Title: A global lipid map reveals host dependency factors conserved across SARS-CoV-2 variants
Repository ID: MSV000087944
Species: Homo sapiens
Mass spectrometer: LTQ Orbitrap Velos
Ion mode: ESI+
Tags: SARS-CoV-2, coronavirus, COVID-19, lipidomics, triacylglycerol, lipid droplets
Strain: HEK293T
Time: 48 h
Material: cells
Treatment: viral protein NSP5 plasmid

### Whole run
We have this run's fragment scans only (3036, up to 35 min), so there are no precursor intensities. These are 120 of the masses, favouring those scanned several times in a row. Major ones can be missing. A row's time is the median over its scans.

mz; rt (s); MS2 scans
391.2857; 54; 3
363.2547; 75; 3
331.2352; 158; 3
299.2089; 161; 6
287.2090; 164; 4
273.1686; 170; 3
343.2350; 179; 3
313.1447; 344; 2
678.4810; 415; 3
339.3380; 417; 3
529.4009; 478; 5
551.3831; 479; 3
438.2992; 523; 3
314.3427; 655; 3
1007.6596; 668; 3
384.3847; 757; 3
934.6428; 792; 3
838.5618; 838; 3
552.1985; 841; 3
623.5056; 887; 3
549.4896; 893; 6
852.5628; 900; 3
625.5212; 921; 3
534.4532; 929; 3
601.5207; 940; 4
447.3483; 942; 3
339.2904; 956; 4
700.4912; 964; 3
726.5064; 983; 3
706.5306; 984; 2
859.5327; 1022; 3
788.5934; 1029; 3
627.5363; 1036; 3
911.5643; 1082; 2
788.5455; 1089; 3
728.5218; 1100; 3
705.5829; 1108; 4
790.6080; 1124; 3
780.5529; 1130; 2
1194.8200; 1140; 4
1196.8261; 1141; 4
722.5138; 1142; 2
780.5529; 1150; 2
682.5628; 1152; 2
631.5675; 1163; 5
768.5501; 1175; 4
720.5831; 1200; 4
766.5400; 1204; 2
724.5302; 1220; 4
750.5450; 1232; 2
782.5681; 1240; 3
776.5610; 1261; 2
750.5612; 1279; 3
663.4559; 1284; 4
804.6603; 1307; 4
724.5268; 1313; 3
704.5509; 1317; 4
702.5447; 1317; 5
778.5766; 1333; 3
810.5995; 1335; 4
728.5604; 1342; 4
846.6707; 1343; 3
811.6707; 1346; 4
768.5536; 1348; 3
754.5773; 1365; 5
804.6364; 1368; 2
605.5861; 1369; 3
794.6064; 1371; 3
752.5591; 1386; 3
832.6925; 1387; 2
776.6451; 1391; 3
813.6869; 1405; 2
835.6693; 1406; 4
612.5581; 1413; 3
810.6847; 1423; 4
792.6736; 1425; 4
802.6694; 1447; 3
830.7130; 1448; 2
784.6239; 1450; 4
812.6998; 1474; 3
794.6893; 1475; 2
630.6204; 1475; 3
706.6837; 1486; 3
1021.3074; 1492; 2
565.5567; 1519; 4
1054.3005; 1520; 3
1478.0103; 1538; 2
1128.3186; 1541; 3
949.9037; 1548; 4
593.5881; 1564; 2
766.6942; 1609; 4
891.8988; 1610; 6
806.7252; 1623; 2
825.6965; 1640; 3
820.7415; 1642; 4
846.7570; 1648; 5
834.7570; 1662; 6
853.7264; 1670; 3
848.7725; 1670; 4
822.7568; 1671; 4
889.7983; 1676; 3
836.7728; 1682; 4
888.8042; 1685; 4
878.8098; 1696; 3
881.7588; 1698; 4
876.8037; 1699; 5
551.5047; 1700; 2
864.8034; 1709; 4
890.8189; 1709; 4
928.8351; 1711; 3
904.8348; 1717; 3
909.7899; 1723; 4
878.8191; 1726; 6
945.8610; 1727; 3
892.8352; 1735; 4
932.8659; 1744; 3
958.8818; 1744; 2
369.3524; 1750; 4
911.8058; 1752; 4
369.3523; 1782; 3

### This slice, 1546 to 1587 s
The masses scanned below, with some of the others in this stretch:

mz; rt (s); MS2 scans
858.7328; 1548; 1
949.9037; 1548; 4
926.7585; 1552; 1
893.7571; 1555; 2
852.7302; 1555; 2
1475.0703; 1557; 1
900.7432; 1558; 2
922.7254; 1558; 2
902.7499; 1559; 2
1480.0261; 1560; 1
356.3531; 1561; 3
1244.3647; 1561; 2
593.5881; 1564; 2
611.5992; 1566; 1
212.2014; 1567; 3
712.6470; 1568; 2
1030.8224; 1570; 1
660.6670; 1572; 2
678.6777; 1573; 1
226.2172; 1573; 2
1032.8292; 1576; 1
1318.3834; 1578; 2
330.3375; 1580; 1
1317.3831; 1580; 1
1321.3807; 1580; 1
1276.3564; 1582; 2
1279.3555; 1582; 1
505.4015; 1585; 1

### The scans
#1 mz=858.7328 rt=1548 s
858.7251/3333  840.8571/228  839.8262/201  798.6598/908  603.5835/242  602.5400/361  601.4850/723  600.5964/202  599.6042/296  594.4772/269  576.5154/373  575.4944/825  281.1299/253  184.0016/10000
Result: Likely the lipid PC O-42:1 (C50H100NO7P, [M+H]+). A better scan would help confirm this. (p = 0.78).
Assigned peaks: 858.7251: precursor | 184.0016: C3H7NO6P+

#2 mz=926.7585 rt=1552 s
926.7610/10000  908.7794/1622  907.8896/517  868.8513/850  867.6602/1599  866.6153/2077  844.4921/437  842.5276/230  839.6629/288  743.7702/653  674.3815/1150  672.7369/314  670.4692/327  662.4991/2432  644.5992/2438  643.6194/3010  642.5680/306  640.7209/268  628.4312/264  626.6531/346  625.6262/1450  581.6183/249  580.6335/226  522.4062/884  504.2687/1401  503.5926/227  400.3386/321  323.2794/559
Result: Ion formula probably C54H105NO8P+. This ion alone may not settle the call.

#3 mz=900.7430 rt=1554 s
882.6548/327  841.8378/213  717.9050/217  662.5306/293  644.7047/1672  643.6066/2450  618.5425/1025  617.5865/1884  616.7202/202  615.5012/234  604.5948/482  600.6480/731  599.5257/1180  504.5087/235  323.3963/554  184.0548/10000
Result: Ion formula probably C52H103NO8P+. A better scan would help confirm this.

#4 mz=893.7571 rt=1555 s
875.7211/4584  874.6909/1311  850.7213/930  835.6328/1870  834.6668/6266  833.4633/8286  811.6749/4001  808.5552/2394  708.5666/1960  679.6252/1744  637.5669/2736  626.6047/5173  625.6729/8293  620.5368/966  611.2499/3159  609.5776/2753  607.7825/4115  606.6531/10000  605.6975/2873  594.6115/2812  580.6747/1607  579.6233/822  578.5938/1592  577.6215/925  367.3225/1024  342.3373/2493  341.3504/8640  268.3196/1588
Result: Composition C53H101N2O8+; not identified further. This ion alone may not settle the call.

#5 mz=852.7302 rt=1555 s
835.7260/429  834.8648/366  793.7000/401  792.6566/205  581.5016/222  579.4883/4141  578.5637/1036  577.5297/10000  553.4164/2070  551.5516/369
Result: Composition C51H98NO8+; not identified further. A better scan would help confirm this.

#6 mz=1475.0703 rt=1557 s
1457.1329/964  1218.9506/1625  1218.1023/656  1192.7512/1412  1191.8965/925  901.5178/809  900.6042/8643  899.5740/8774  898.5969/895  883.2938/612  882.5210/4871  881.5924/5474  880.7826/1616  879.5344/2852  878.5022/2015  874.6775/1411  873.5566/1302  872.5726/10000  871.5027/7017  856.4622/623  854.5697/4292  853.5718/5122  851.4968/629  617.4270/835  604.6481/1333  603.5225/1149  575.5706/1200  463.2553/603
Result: Ion formula probably C81H154NO17P2+. A better scan would help confirm this. Some main peaks are unassigned, so the spectrum may be mixed.

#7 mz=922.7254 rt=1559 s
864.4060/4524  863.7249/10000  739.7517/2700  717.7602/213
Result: Likely the lipid PC 44:1 (C52H102NO8P, [M+Na]+). This ion alone may not settle the call. (p = 0.79).
Assigned peaks: 863.7249: C51H101NaO6P+

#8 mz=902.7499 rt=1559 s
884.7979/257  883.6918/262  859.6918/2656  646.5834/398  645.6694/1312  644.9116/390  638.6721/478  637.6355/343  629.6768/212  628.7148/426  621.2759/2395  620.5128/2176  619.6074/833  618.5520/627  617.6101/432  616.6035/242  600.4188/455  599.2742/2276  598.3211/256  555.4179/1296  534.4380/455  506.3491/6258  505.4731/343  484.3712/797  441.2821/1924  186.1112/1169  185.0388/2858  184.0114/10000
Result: Ion formula probably C52H103NO8P+. What was isolated is the M+2 isotope of that ion.

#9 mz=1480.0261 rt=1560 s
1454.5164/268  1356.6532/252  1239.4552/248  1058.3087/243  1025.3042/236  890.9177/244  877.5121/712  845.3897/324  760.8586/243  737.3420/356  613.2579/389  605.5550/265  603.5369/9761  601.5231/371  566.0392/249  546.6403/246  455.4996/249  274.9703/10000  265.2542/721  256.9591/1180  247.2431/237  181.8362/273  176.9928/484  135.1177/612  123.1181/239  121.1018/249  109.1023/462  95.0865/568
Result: Likely formula C81H150O17P2 ([M+Na]+, ion C81H150NaO17P2+). (p = 0.72).
Assigned peaks: 274.9703: C3H10NaO9P2+ | 265.2542: C18H33O+ | 256.9591: C3H8NaO8P2+ | 176.9928: C3H7NaO5P+ | 135.1177: C10H15+ | 109.1023: C8H13+ | 95.0865: C7H11+

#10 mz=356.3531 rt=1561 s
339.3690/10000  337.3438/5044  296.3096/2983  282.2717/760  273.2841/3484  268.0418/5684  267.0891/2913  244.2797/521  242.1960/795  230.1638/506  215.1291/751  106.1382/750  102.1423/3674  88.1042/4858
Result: Composition C22H46NO2+; not identified further. Some main peaks are unassigned, so the spectrum may be mixed.

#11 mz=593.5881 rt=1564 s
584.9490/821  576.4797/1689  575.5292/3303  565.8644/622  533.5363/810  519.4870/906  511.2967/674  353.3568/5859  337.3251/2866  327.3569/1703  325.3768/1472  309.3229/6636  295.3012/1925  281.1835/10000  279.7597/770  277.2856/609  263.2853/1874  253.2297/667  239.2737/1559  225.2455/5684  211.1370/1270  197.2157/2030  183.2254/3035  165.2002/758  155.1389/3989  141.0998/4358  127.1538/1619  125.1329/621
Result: Ion formula probably C39H77O3+. This ion alone may not settle the call. Some main peaks are unassigned, so the spectrum may be mixed.

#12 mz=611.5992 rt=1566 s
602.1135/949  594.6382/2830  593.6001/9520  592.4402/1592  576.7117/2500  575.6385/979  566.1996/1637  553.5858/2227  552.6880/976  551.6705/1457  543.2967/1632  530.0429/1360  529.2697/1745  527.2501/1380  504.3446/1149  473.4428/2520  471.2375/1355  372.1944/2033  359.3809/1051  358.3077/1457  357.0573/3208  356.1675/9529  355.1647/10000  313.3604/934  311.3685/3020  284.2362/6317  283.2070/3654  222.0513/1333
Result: Ion formula probably C39H79O4+. A better scan would help confirm this.

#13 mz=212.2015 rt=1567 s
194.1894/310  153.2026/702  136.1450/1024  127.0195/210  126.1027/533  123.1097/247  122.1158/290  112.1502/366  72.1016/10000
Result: Ion formula probably C13H26NO+. Some main peaks are unassigned, so the spectrum may be mixed.

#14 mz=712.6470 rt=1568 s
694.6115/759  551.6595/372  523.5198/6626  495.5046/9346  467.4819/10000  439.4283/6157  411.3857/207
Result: Ion formula probably C43H86NO6+. A better scan would help confirm this.

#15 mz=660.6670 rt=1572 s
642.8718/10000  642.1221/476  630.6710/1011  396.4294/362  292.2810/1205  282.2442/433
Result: Ion formula probably C44H86NO2+. A better scan would help confirm this. Some main peaks are unassigned, so the spectrum may be mixed.

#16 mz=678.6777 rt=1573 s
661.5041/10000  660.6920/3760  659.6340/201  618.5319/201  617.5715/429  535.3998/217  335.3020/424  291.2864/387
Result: Ion formula probably C44H88NO3+. A better scan would help confirm this. Some main peaks are unassigned, so the spectrum may be mixed.

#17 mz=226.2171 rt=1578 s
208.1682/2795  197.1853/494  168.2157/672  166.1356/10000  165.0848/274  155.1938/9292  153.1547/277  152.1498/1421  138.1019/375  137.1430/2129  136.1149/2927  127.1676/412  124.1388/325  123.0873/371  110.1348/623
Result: Ion formula probably C14H28NO+. Some main peaks are unassigned, so the spectrum may be mixed.

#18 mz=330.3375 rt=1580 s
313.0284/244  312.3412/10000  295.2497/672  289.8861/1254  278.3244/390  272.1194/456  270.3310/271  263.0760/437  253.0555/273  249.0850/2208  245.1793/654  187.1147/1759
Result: Ion formula probably C20H44NO2+. Some main peaks are unassigned, so the spectrum may be mixed.

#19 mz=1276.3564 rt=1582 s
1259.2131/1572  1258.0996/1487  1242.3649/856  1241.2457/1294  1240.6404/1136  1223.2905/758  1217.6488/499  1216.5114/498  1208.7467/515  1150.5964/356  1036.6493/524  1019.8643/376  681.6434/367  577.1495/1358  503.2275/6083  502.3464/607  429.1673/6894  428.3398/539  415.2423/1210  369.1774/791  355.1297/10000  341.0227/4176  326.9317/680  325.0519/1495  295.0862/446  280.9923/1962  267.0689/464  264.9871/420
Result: Likely siloxane background ion. A better scan would help confirm this. (p = 0.93)

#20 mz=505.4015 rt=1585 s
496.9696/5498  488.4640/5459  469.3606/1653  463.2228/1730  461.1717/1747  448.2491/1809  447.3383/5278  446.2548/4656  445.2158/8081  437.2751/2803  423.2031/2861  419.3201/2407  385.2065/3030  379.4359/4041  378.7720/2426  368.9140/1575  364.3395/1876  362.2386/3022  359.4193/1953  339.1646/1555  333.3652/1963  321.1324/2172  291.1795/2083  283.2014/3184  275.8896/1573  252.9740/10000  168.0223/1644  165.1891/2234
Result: Ion formula probably C30H53N2O4+. A better scan would help confirm this. Some main peaks are unassigned, so the spectrum may be mixed.

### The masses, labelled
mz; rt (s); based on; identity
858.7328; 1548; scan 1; likely PC O-42:1, C50H100NO7P [M+H]+
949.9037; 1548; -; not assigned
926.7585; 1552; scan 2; tentatively C54H105NO8P+
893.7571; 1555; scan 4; probably C53H101N2O8+
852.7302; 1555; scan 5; probably C51H98NO8+
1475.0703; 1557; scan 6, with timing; probably [M+NH4]+ of the molecule that gives 1480.0261 (C81H150O17P2)
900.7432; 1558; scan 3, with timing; probably [M+H]+ of the molecule that gives 922.7254 (likely PC 44:1)
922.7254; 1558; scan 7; likely PC 44:1, C52H102NO8P [M+Na]+
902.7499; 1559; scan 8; perhaps an isotope peak of C52H103NO8P+
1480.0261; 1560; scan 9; probably C81H150O17P2 [M+Na]+
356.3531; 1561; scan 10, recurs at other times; probably C22H46NO2+ (the spectrum may be mixed) (perhaps background, or a peak's tail)
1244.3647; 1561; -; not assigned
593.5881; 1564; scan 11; tentatively C39H77O3+ (the spectrum may be mixed)
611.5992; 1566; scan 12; tentatively C39H79O4+
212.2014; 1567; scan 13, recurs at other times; tentatively C13H26NO+ (the spectrum may be mixed) (perhaps background, or a peak's tail)
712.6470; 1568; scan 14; tentatively C43H86NO6+
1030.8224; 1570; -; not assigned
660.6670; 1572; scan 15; tentatively C44H86NO2+ (the spectrum may be mixed)
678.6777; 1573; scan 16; tentatively C44H88NO3+ (the spectrum may be mixed)
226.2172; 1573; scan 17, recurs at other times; tentatively C14H28NO+ (the spectrum may be mixed) (perhaps background, or a peak's tail)
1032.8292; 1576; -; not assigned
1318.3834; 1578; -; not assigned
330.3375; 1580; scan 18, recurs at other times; tentatively C20H44NO2+ (the spectrum may be mixed) (perhaps background, or a peak's tail)
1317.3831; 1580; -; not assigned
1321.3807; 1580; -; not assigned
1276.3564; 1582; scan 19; probably a siloxane background ion
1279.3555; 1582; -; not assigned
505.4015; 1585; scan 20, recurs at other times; tentatively C30H53N2O4+ (the spectrum may be mixed) (perhaps background, or a peak's tail)

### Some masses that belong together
- At 1558 s, 2 masses probably come from one molecule, likely PC 44:1 (C52H102NO8P): 922.7254 [M+Na]+ and 900.7432 [M+H]+.
- At 1560 s, 2 masses probably come from one molecule, C81H150O17P2: 1480.0261 [M+Na]+ and 1475.0703 [M+NH4]+.